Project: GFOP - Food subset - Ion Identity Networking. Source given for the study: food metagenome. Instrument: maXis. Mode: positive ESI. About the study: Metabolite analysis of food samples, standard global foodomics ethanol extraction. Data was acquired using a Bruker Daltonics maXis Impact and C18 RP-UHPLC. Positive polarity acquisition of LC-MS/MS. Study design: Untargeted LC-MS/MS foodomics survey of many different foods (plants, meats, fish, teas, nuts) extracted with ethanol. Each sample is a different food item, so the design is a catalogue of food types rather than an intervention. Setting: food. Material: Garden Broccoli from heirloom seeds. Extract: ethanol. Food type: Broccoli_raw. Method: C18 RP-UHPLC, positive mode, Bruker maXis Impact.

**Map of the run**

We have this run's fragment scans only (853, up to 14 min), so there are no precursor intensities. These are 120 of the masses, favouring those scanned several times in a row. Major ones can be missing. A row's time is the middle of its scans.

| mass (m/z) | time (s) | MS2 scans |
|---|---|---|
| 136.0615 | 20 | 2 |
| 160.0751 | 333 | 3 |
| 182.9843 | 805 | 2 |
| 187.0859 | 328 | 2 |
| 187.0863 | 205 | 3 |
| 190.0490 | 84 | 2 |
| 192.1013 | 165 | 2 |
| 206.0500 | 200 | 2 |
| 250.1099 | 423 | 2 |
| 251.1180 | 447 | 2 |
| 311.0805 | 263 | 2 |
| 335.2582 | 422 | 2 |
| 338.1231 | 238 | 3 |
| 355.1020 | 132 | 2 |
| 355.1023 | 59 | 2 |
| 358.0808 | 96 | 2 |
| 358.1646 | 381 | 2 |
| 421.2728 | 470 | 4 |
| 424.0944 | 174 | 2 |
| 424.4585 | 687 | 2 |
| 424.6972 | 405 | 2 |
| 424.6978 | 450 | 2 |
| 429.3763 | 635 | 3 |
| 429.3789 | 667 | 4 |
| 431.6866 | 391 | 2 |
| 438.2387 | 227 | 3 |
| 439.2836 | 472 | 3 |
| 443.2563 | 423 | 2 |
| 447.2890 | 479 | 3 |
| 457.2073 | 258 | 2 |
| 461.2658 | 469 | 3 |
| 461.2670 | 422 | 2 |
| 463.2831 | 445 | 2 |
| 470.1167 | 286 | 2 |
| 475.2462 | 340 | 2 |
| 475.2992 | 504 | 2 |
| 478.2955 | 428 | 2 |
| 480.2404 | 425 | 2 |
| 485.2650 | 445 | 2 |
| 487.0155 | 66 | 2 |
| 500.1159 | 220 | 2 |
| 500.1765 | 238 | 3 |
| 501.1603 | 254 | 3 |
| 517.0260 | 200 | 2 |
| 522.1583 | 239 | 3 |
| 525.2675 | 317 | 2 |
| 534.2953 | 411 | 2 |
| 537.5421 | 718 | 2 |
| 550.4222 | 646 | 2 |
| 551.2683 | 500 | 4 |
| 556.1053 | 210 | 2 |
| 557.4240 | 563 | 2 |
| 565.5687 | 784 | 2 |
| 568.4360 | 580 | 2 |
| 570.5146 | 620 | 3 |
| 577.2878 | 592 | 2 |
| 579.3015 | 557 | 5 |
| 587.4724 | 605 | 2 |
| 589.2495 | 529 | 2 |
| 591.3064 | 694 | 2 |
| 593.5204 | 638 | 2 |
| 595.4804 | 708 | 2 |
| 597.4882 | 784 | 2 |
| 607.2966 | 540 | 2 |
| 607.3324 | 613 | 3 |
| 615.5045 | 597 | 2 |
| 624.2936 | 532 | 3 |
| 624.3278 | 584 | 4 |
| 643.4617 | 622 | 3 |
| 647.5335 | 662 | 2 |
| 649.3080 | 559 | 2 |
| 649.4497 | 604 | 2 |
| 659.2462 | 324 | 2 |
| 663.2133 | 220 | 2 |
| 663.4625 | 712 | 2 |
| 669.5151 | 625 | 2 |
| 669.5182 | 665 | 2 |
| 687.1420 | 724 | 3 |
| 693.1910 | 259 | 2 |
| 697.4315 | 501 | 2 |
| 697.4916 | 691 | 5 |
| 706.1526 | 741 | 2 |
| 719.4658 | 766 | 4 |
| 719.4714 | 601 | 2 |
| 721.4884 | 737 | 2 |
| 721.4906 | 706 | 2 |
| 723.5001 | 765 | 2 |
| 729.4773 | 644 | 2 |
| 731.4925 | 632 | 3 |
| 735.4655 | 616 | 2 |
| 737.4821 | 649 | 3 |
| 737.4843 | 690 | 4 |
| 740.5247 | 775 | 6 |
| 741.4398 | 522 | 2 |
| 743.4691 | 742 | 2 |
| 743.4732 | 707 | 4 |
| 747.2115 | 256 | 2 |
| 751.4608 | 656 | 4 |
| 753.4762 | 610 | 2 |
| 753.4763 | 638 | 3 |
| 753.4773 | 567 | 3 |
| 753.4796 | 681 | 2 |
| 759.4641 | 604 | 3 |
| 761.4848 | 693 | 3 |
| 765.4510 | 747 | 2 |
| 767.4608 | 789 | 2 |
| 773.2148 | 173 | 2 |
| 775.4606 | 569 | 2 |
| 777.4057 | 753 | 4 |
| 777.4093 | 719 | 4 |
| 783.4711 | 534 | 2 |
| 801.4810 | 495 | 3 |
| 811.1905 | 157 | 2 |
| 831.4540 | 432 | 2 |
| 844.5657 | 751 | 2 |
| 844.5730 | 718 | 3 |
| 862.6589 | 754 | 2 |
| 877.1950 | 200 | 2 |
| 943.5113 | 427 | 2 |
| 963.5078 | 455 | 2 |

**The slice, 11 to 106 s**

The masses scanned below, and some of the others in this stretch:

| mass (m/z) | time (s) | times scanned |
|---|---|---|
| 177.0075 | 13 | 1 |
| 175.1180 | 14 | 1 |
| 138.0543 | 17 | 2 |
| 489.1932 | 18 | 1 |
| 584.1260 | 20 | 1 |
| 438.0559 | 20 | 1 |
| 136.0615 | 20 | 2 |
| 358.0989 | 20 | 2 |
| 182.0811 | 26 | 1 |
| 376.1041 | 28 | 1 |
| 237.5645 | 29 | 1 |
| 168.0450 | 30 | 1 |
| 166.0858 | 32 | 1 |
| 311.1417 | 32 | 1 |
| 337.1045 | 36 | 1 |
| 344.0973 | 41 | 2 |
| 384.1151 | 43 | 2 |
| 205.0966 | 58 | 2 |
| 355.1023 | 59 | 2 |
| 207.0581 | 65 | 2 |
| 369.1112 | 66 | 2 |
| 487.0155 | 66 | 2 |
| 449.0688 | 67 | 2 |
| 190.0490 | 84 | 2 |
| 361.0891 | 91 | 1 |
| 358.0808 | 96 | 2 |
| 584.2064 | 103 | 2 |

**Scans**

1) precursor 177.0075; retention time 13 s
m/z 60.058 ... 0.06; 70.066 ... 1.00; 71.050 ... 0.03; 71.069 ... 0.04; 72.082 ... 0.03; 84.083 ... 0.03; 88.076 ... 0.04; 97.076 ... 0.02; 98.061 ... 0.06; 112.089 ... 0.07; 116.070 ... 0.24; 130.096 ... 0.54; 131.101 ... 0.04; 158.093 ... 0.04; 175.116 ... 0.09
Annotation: Formula: undetermined. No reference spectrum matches.

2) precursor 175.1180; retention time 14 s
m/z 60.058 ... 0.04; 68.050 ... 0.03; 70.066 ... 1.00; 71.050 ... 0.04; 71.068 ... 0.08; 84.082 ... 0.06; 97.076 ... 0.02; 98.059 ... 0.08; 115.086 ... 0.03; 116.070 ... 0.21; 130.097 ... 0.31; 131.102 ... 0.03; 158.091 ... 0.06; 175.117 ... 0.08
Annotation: [M+H]+ of C6H14N4O2, probably Arginine, NC(N)=NCCCC(N)C(=O)O.
Possible structures for C6H14N4O2 [M+H]+ (probability):
- 0.85 Arginine, NC(N)=NCCCC(N)C(=O)O
- 0.15 other
Annotated peaks:
- 175.117: C6H15N4O2+ precursor
- 158.091: C6H12N3O2+
- 130.097: C5H12N3O+
- 116.070: C5H10NO2+
- 98.059: C5H8NO+
- 84.082: C5H10N+
- 70.066: C4H8N+

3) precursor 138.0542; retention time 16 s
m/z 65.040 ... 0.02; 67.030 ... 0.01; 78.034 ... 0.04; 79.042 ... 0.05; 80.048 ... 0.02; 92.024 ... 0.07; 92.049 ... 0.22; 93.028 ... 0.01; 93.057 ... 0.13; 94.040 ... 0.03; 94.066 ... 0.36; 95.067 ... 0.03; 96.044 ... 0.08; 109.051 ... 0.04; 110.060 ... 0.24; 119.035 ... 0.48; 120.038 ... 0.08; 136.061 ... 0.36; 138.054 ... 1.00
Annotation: Composition C7H8NO2+; not identified further.
Annotated peaks:
- 138.054: C7H8NO2+ precursor
- 110.060: C6H8NO+
- 96.044: C5H6NO+
- 94.066: C6H8N+
- 92.049: C6H6N+
- 78.034: C5H4N+

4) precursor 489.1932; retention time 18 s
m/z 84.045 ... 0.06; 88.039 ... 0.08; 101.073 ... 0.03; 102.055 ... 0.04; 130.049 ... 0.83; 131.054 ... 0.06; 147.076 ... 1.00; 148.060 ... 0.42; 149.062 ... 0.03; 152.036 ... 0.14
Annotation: By mass alone: 88.039 C3H6NO2+, 84.045 C4H6NO+. Formula: undetermined. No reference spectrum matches.

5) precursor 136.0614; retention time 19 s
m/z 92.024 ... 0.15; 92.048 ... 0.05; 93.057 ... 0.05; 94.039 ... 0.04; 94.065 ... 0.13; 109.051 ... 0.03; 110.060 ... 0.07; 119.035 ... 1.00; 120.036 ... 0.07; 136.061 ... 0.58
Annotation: Composition C5H6N5+; not identified further. Likely class: Imidazopyrimidines.
Annotated peaks:
- 136.061: C5H6N5+ precursor
- 119.035: C5H3N4+
- 94.039: C4H4N3+
- 92.024: C4H2N3+

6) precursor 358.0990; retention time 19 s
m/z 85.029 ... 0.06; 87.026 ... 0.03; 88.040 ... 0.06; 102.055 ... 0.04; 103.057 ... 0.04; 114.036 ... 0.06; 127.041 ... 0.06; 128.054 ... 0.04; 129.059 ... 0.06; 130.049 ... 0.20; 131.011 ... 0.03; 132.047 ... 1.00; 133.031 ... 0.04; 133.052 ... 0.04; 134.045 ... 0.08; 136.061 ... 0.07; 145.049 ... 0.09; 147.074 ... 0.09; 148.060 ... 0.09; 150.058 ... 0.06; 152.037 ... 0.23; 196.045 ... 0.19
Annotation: Likely formula C12H23NO7S2 ([M+H]+, ion C12H24NO7S2+).
Possible structures for C12H23NO7S2 [M+H]+ (probability):
- 0.25 CS(=O)CCCCC(=NO)SC1OC(CO)C(O)C(O)C1O
- 0.75 other
Annotated peaks:
- 152.037: C4H10NO3S+
- 150.058: C5H12NO2S+
- 148.060: C5H10NO4+
- 145.049: C6H9O4+
- 136.061: C4H10NO4+
- 134.045: C4H8NO4+
- 133.031: C5H9O2S+
- 132.047: C5H10NOS+
- 130.049: C5H8NO3+
- 114.036: C5H8NS+
- 102.055: C4H8NO2+
- 88.040: C3H6NO2+
- 85.029: C4H5O2+

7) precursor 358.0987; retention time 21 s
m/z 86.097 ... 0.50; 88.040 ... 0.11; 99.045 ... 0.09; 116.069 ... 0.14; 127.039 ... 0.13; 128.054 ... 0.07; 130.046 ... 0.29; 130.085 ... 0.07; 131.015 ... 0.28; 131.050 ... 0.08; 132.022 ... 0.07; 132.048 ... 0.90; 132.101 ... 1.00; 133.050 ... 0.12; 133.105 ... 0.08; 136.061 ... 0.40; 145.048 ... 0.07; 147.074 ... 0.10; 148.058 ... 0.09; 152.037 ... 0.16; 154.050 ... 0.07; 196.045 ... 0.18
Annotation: Likely formula C12H23NO7S2 ([M+H]+, ion C12H24NO7S2+). This scan alone may not settle the call.
Possible structures for C12H23NO7S2 [M+H]+ (probability):
- 0.20 CS(=O)CCCCC(=NO)SC1OC(CO)C(O)C(O)C1O
- 0.80 other
Annotated peaks:
- 154.050: C7H8NO3+
- 152.037: C4H10NO3S+
- 145.048: C6H9O4+
- 136.061: C4H10NO4+
- 132.101: C6H14NO2+
- 132.048: C5H10NOS+
- 131.015: C5H7O2S+
- 130.085: C6H12NO2+
- 128.054: C6H10NS+
- 127.039: C6H7O3+
- 99.045: C5H7O2+
- 88.040: C3H6NO2+
- 86.097: C5H12N+

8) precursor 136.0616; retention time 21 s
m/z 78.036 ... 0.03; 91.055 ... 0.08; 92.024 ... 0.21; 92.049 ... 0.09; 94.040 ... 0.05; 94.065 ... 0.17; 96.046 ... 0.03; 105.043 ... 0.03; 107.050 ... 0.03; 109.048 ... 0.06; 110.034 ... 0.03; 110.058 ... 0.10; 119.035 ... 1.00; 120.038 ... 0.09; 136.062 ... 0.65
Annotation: Composition C5H6N5+; not identified further. Likely class: Imidazopyrimidines. This scan alone may not settle the call.
Annotated peaks:
- 136.062: C5H6N5+ precursor
- 119.035: C5H3N4+
- 94.040: C4H4N3+
- 92.024: C4H2N3+

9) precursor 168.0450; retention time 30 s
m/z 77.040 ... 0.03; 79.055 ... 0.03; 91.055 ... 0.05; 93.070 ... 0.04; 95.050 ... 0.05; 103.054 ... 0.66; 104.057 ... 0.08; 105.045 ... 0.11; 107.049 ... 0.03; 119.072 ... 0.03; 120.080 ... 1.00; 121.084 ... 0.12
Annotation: By mass alone: 103.054 C8H7+, 91.055 C7H7+. Formula: undetermined. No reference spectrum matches.

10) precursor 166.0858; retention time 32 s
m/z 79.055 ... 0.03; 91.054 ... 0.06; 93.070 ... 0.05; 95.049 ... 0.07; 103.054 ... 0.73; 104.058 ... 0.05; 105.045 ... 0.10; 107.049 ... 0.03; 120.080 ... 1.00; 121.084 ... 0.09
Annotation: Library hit: Phenylalanine; C9H11NO2; [M+H]+; NC(Cc1ccccc1)C(=O)O.
Annotated peaks:
- 120.080: C8H10N+ phenylalanine immonium
- 103.054: C8H7+
- 95.049: C6H7O+
- 93.070: C7H9+
- 91.054: C7H7+ benzyl/tropylium
- 79.055: C6H7+

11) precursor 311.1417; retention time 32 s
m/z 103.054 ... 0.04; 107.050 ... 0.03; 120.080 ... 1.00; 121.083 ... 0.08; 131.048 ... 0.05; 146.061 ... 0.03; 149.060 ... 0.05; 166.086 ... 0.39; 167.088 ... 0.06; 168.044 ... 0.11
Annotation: Ion formula probably C15H23N2O3S+.
Annotated peaks:
- 168.044: C11H6NO+
- 166.086: C9H12NO2+
- 149.060: C9H9O2+
- 131.048: C9H7O+
- 120.080: C8H10N+

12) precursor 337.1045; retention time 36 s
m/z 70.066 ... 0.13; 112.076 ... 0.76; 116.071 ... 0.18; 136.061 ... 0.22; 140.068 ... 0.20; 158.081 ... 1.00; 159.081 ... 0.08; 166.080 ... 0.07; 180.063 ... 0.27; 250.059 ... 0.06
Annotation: By mass alone: 116.071 C5H10NO2+, 70.066 C4H8N+. Formula: undetermined. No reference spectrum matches.

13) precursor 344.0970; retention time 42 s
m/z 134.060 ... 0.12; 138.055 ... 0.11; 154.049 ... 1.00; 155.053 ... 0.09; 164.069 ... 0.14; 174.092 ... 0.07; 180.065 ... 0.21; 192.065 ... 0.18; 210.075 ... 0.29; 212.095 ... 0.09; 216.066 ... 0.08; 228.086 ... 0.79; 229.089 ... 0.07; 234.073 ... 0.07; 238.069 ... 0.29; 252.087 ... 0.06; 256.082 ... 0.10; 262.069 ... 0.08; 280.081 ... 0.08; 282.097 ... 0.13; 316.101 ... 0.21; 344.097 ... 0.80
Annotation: Ion formula probably C14H18NO9+.
Annotated peaks:
- 344.097: C14H18NO9+ precursor
- 316.101: C13H18NO8+
- 282.097: C13H16NO6+
- 280.081: C13H14NO6+
- 262.069: C13H12NO5+
- 256.082: C11H14NO6+
- 252.087: C12H14NO5+
- 238.069: C11H12NO5+
- 228.086: C10H14NO5+
- 216.066: C12H10NO3+
- 210.075: C10H12NO4+
- 192.065: C10H10NO3+
- 180.065: C9H10NO3+
- 174.092: C11H12NO+
- 164.069: C9H10NO2+
- 154.049: C7H8NO3+
- 138.055: C7H8NO2+
- 134.060: C8H8NO+

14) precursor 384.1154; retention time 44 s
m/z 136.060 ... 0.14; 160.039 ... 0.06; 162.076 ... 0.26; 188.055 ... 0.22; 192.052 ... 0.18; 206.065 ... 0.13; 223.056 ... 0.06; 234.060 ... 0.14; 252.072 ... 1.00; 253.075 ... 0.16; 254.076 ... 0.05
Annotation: Putatively S-N6-succinyladenosine (C14H17N5O8, [M+H]+): O=C(O)CC(Nc1ncnc2c1ncn2C1OC(CO)C(O)C1O)C(=O)O.
Annotated peaks:
- 252.072: C9H10N5O4+

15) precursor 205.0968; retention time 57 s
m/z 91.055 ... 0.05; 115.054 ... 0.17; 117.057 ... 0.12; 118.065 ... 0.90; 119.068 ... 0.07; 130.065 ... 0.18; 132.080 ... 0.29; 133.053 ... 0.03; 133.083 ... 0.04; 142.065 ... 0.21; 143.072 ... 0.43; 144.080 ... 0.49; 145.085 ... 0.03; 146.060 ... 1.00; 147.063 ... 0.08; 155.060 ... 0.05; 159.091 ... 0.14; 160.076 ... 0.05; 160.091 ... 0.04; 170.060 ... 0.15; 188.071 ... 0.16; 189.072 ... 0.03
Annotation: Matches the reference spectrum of Tryptophan. Formula C11H12N2O2, ion [M+H]+, structure NC(Cc1c[nH]c2ccccc12)C(=O)O.
Annotated peaks:
- 188.071: C11H10NO2+
- 170.060: C11H8NO+
- 159.091: C10H11N2+ tryptophan immonium
- 146.060: C9H8NO+
- 144.080: C10H10N+
- 142.065: C10H8N+
- 132.080: C9H10N+
- 130.065: C9H8N+ indolylmethyl (quinolinium)
- 118.065: C8H8N+
- 115.054: C9H7+
- 91.055: C7H7+

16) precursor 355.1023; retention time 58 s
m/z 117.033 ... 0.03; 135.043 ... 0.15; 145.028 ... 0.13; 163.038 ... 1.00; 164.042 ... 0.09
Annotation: C16H18O9, seen as [M+H]+. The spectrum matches Chlorogenic Acid, c1(C=CC(=O)OC2CC(O)(C(=O)O)CC(O)C2O)ccc(O)c(O)c1 (MSI level 2). Alternative with the same formula: Cryptochlorogenic acid (O=C(C=Cc1ccc(O)c(O)c1)OC1C(O)CC(O)(C(=O)O)CC1O).
Annotated peaks:
- 163.038: C9H7O3+
- 145.028: C9H5O2+
- 135.043: C8H7O2+
- 117.033: C8H5O+

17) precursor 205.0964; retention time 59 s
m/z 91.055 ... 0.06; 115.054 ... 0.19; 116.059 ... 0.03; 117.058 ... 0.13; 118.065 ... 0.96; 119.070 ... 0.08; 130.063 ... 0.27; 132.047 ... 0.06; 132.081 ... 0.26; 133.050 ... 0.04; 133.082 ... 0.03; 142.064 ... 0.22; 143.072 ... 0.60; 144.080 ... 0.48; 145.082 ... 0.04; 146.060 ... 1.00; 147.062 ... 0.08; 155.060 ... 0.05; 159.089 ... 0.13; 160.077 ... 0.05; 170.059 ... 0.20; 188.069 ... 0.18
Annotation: Putatively Tryptophan (C11H12N2O2, [M+H]+): [nH]1cc(CC(N)C(=O)O)c2ccccc12.
Annotated peaks:
- 188.069: C11H10NO2+
- 170.059: C11H8NO+
- 146.060: C9H8NO+
- 144.080: C10H10N+
- 142.064: C10H8N+
- 132.081: C9H10N+
- 130.063: C9H8N+ indolylmethyl (quinolinium)
- 118.065: C8H8N+
- 115.054: C9H7+
- 91.055: C7H7+

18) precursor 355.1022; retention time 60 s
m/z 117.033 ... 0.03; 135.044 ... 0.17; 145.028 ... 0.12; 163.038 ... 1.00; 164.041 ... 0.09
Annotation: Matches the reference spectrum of Chlorogenic Acid. Formula C16H18O9, ion [M+H]+, structure O=C(C=Cc1ccc(O)c(O)c1)OC1CC(O)(C(=O)O)CC(O)C1O. The isomer Cryptochlorogenic acid (O=C(C=Cc1ccc(O)c(O)c1)OC1C(O)CC(O)(C(=O)O)CC1O) fits about as well.
Annotated peaks:
- 163.038: C9H7O3+
- 145.028: C9H5O2+
- 135.044: C8H7O2+
- 117.033: C8H5O+

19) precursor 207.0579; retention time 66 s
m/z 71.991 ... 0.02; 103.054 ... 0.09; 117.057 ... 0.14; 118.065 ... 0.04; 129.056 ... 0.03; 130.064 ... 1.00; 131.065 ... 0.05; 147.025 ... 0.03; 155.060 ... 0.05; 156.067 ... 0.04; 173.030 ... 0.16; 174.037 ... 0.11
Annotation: Likely formula C10H10N2OS ([M+H]+, ion C10H11N2OS+). This scan alone may not settle the call.
Possible structures for C10H10N2OS [M+H]+ (probability):
- 0.30 N-hydroxy-2-(1H-indol-3-yl)ethanethioamide, ON=C(S)Cc1c[nH]c2ccccc12
- 0.70 other
Annotated peaks:
- 155.060: C10H7N2+
- 130.064: C9H8N+
- 118.065: C8H8N+
- 103.054: C8H7+

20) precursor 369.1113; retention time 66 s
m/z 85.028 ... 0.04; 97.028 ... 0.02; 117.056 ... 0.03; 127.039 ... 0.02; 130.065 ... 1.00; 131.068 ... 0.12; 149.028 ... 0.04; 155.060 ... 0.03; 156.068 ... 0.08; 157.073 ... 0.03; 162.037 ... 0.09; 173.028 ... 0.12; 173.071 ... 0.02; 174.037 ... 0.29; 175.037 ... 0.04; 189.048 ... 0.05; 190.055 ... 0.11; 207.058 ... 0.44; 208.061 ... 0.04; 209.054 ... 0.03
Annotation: [M+H]+ of C16H20N2O6S; best candidate, uncertain: 3-Indolylmethyldesulfoglucosinolate, OCC1OC(SC(Cc2c[nH]c3ccccc23)=NO)C(O)C(O)C1O.
Possible structures for C16H20N2O6S [M+H]+ (probability):
- 0.66 3-Indolylmethyldesulfoglucosinolate, OCC1OC(SC(Cc2c[nH]c3ccccc23)=NO)C(O)C(O)C1O
- 0.34 other
Annotated peaks:
- 207.058: C10H11N2OS+
- 189.048: C10H9N2S+
- 174.037: C10H8NS+
- 162.037: C9H8NS+
- 130.065: C9H8N+

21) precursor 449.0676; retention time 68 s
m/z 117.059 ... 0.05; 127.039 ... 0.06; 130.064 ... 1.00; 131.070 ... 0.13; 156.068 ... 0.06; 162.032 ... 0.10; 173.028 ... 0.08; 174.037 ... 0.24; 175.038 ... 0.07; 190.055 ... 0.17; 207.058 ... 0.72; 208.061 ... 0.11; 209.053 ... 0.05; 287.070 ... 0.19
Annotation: Level 2: Indolylmethyl glucosinolate | C16H20N2O9S2 | [M+H]+ | c1ccc2[nH]cc(CC(=NOS(=O)(=O)O)SC3OC(CO)C(O)C(O)C3O)c2c1.
Annotated peaks:
- 207.058: C10H11N2OS+
- 174.037: C10H8NS+
- 130.064: C9H8N+ indolylmethyl (quinolinium)
- 127.039: C6H7O3+

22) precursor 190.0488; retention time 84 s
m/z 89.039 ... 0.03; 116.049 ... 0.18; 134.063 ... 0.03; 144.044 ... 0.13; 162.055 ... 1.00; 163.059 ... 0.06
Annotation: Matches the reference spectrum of Kynurenic acid. Formula C10H7NO3, ion [M+H]+, structure O=C(O)c1cc(=O)c2ccccc2[nH]1. Ambiguous: 1-oxo-1,2-dihydroisoquinoline-3-carboxylic acid (O=C(O)c1cc2ccccc2c(=O)[nH]1) fits too.
Annotated peaks:
- 162.055: C9H8NO2+
- 144.044: C9H6NO+
- 116.049: C8H6N+
- 89.039: C7H5+

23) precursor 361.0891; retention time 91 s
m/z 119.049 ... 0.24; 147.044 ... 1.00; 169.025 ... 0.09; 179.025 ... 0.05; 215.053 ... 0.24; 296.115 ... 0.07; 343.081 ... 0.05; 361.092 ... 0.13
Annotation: [M+Na]+ of C16H18O8; probably O=C(C=Cc1ccc(O)cc1)OC1CC(O)(C(=O)O)CC(O)C1O or a near isomer.
Possible structures for C16H18O8 [M+Na]+ (probability):
- 0.20 O=C(C=Cc1ccc(O)cc1)OC1CC(O)(C(=O)O)CC(O)C1O
- 0.11 4-P-Coumaroylquinic acid, O=C(C=Cc1ccc(O)cc1)OC1C(O)CC(O)(C(=O)O)CC1O
- 0.04 O=C(C=Cc1ccc(O)cc1)OC(=O)C1(O)CC(O)C(O)C(O)C1
- 0.65 other
Annotated peaks:
- 361.092: C16H18NaO8+ precursor
- 343.081: C16H16NaO7+
- 169.025: C9H6NaO2+
- 147.044: C9H7O2+
- 119.049: C8H7O+

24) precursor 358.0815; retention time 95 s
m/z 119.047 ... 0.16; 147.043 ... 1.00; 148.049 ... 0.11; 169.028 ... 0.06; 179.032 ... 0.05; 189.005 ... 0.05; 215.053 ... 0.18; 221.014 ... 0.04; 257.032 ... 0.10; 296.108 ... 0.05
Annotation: Formula: undetermined. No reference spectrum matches.

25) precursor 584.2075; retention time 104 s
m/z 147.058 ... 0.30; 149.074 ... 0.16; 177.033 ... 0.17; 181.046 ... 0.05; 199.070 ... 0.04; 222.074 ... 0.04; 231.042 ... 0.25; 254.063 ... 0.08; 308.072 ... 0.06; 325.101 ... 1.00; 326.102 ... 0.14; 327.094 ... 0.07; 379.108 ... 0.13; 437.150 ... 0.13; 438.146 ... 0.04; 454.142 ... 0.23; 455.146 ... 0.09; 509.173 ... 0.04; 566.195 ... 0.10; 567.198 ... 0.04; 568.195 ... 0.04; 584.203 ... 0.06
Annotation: Ion formula probably C21H38N5O10S2+.
Annotated peaks:
- 584.203: C21H38N5O10S2+ precursor
- 566.195: C21H36N5O9S2+
- 509.173: C19H33N4O8S2+
- 149.074: C5H13N2OS+
- 147.058: C5H11N2OS+

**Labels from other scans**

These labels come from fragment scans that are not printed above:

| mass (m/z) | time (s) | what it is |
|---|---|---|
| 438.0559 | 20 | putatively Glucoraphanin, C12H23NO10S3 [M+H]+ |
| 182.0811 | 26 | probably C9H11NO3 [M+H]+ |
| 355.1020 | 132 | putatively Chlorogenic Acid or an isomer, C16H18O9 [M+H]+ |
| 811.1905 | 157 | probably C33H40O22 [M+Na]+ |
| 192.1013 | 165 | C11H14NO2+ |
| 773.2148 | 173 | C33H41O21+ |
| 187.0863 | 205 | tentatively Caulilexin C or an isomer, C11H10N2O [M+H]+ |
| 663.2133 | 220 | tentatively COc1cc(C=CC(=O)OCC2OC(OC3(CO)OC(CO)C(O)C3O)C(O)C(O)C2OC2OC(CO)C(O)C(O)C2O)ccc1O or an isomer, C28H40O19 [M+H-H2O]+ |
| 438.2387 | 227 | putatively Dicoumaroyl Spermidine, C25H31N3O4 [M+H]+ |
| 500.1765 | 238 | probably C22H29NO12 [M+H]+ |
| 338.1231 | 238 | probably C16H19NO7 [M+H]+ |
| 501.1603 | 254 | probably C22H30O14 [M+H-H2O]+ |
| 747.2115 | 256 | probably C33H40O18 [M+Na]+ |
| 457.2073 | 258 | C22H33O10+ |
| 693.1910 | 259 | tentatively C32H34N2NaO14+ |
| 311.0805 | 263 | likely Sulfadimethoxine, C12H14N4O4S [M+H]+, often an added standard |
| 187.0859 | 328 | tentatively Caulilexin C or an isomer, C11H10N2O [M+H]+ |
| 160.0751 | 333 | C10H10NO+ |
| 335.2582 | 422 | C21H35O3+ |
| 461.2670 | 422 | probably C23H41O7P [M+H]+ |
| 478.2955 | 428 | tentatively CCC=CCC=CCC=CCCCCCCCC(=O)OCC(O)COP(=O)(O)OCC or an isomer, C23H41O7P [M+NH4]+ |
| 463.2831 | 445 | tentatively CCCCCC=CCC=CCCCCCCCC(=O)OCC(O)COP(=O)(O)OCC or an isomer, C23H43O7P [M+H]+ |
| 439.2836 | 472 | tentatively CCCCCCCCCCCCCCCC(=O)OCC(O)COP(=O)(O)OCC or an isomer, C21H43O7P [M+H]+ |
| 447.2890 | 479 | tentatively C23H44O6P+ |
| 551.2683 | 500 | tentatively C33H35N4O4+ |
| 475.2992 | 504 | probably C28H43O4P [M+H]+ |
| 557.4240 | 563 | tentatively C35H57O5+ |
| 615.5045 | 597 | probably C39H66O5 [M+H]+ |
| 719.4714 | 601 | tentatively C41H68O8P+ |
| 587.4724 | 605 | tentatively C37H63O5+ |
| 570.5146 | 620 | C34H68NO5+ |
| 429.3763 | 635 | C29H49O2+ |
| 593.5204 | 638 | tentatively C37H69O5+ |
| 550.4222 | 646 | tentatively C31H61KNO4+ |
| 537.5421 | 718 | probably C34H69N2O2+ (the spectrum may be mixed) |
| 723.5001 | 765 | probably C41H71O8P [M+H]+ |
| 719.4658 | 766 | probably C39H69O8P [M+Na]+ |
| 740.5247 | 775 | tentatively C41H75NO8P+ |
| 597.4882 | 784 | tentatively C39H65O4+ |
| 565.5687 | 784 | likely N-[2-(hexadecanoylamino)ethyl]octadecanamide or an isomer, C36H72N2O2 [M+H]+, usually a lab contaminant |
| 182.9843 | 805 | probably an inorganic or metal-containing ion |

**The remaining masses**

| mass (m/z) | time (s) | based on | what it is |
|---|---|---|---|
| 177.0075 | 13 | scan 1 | unassigned |
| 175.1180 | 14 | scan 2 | likely Arginine, C6H14N4O2 [M+H]+ |
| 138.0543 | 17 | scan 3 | C7H8NO2+ |
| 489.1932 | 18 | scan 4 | unassigned |
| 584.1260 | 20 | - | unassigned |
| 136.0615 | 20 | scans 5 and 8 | C5H6N5+ |
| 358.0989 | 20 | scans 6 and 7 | probably C12H23NO7S2 [M+H]+ |
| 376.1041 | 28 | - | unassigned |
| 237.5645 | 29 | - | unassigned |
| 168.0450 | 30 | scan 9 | unassigned |
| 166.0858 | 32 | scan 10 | putatively Phenylalanine, C9H11NO2 [M+H]+ |
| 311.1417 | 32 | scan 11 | tentatively C15H23N2O3S+ |
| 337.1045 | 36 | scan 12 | unassigned |
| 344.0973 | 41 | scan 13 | tentatively C14H18NO9+ |
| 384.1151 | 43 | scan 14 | putatively S-N6-succinyladenosine, C14H17N5O8 [M+H]+ |
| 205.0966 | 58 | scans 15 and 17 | putatively Tryptophan, C11H12N2O2 [M+H]+ |
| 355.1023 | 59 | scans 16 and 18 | putatively Chlorogenic Acid or an isomer, C16H18O9 [M+H]+ |
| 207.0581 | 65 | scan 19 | probably C10H10N2OS [M+H]+ |
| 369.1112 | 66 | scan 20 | tentatively 3-Indolylmethyldesulfoglucosinolate, C16H20N2O6S [M+H]+ |
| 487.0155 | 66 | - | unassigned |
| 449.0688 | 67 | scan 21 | putatively Indolylmethyl glucosinolate, C16H20N2O9S2 [M+H]+ |
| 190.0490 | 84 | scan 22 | putatively Kynurenic acid or an isomer, C10H7NO3 [M+H]+ |
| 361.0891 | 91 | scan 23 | likely O=C(C=Cc1ccc(O)cc1)OC1CC(O)(C(=O)O)CC(O)C1O or an isomer, C16H18O8 [M+Na]+ |
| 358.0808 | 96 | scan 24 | unassigned |
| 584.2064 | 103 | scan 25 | tentatively C21H38N5O10S2+ |
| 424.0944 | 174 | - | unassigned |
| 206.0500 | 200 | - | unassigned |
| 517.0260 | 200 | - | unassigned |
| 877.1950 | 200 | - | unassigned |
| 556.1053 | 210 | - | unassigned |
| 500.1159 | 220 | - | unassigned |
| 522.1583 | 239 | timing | probably [M+Na]+ of the molecule that gives 500.1765 (C22H29NO12) |
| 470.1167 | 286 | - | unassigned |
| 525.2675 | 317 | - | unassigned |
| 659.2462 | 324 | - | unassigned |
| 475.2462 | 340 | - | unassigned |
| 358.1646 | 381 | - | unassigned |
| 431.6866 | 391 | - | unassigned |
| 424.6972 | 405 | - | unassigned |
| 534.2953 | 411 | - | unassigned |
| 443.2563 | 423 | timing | probably [M+H-H2O]+ of the molecule that gives 461.2670 (C23H41O7P) |
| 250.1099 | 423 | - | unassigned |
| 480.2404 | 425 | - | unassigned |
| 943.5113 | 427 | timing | probably [2M+Na]+ of the molecule that gives 478.2955 (tentatively CCC=CCC=CCC=CCCCCCCCC(=O)OCC(O)COP(=O)(O)OCC or an isomer) |
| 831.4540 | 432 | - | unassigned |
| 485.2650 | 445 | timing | probably [M+Na]+ of the molecule that gives 463.2831 (tentatively CCCCCC=CCC=CCCCCCCCC(=O)OCC(O)COP(=O)(O)OCC or an isomer) |
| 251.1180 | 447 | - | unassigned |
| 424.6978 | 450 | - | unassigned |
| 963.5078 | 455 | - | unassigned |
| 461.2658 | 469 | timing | probably [M+Na]+ of the molecule that gives 439.2836 (tentatively CCCCCCCCCCCCCCCC(=O)OCC(O)COP(=O)(O)OCC or an isomer) |
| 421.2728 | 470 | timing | probably [M+H-H2O]+ of the molecule that gives 439.2836 (tentatively CCCCCCCCCCCCCCCC(=O)OCC(O)COP(=O)(O)OCC or an isomer) |
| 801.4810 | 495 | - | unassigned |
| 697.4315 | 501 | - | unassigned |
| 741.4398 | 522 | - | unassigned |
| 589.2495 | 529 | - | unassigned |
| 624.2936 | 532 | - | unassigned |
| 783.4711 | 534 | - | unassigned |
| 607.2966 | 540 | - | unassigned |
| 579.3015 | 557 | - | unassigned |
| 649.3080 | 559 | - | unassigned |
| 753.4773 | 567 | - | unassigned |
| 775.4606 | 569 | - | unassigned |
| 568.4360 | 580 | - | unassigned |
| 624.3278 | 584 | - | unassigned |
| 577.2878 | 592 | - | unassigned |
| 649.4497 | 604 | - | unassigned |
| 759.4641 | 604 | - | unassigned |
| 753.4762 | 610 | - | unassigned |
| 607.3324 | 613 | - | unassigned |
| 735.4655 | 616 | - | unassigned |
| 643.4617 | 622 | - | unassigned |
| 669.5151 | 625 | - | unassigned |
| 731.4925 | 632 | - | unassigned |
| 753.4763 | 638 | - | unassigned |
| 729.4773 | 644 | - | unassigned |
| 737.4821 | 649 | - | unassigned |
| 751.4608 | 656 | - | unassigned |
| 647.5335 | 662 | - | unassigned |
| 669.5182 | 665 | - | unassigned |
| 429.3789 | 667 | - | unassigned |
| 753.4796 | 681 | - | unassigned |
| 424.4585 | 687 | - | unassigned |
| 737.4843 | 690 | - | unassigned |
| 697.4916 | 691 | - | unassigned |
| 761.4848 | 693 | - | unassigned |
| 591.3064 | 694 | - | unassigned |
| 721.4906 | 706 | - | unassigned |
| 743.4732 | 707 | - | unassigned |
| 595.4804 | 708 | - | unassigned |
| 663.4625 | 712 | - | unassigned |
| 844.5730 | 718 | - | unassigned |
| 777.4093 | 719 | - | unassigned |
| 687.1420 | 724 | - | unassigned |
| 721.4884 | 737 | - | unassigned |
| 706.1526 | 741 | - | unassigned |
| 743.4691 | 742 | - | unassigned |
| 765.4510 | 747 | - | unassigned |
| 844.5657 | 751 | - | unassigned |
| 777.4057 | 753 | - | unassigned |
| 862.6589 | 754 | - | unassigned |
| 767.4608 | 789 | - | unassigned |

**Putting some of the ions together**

- At 238 s, 2 masses probably come from one molecule, C22H29NO12: 500.1765 [M+H]+ and 522.1583 [M+Na]+.
- At 422 s, 2 masses probably come from one molecule, C23H41O7P: 461.2670 [M+H]+ and 443.2563 [M+H-H2O]+.
- At 428 s, 2 masses probably come from one molecule, tentatively CCC=CCC=CCC=CCCCCCCCC(=O)OCC(O)COP(=O)(O)OCC or an isomer (C23H41O7P): 478.2955 [M+NH4]+ and 943.5113 [2M+Na]+.
- At 445 s, 2 masses probably come from one molecule, tentatively CCCCCC=CCC=CCCCCCCCC(=O)OCC(O)COP(=O)(O)OCC or an isomer (C23H43O7P): 463.2831 [M+H]+ and 485.2650 [M+Na]+.
- At 472 s, 3 masses probably come from one molecule, tentatively CCCCCCCCCCCCCCCC(=O)OCC(O)COP(=O)(O)OCC or an isomer (C21H43O7P): 439.2836 [M+H]+, 461.2658 [M+Na]+ and 421.2728 [M+H-H2O]+.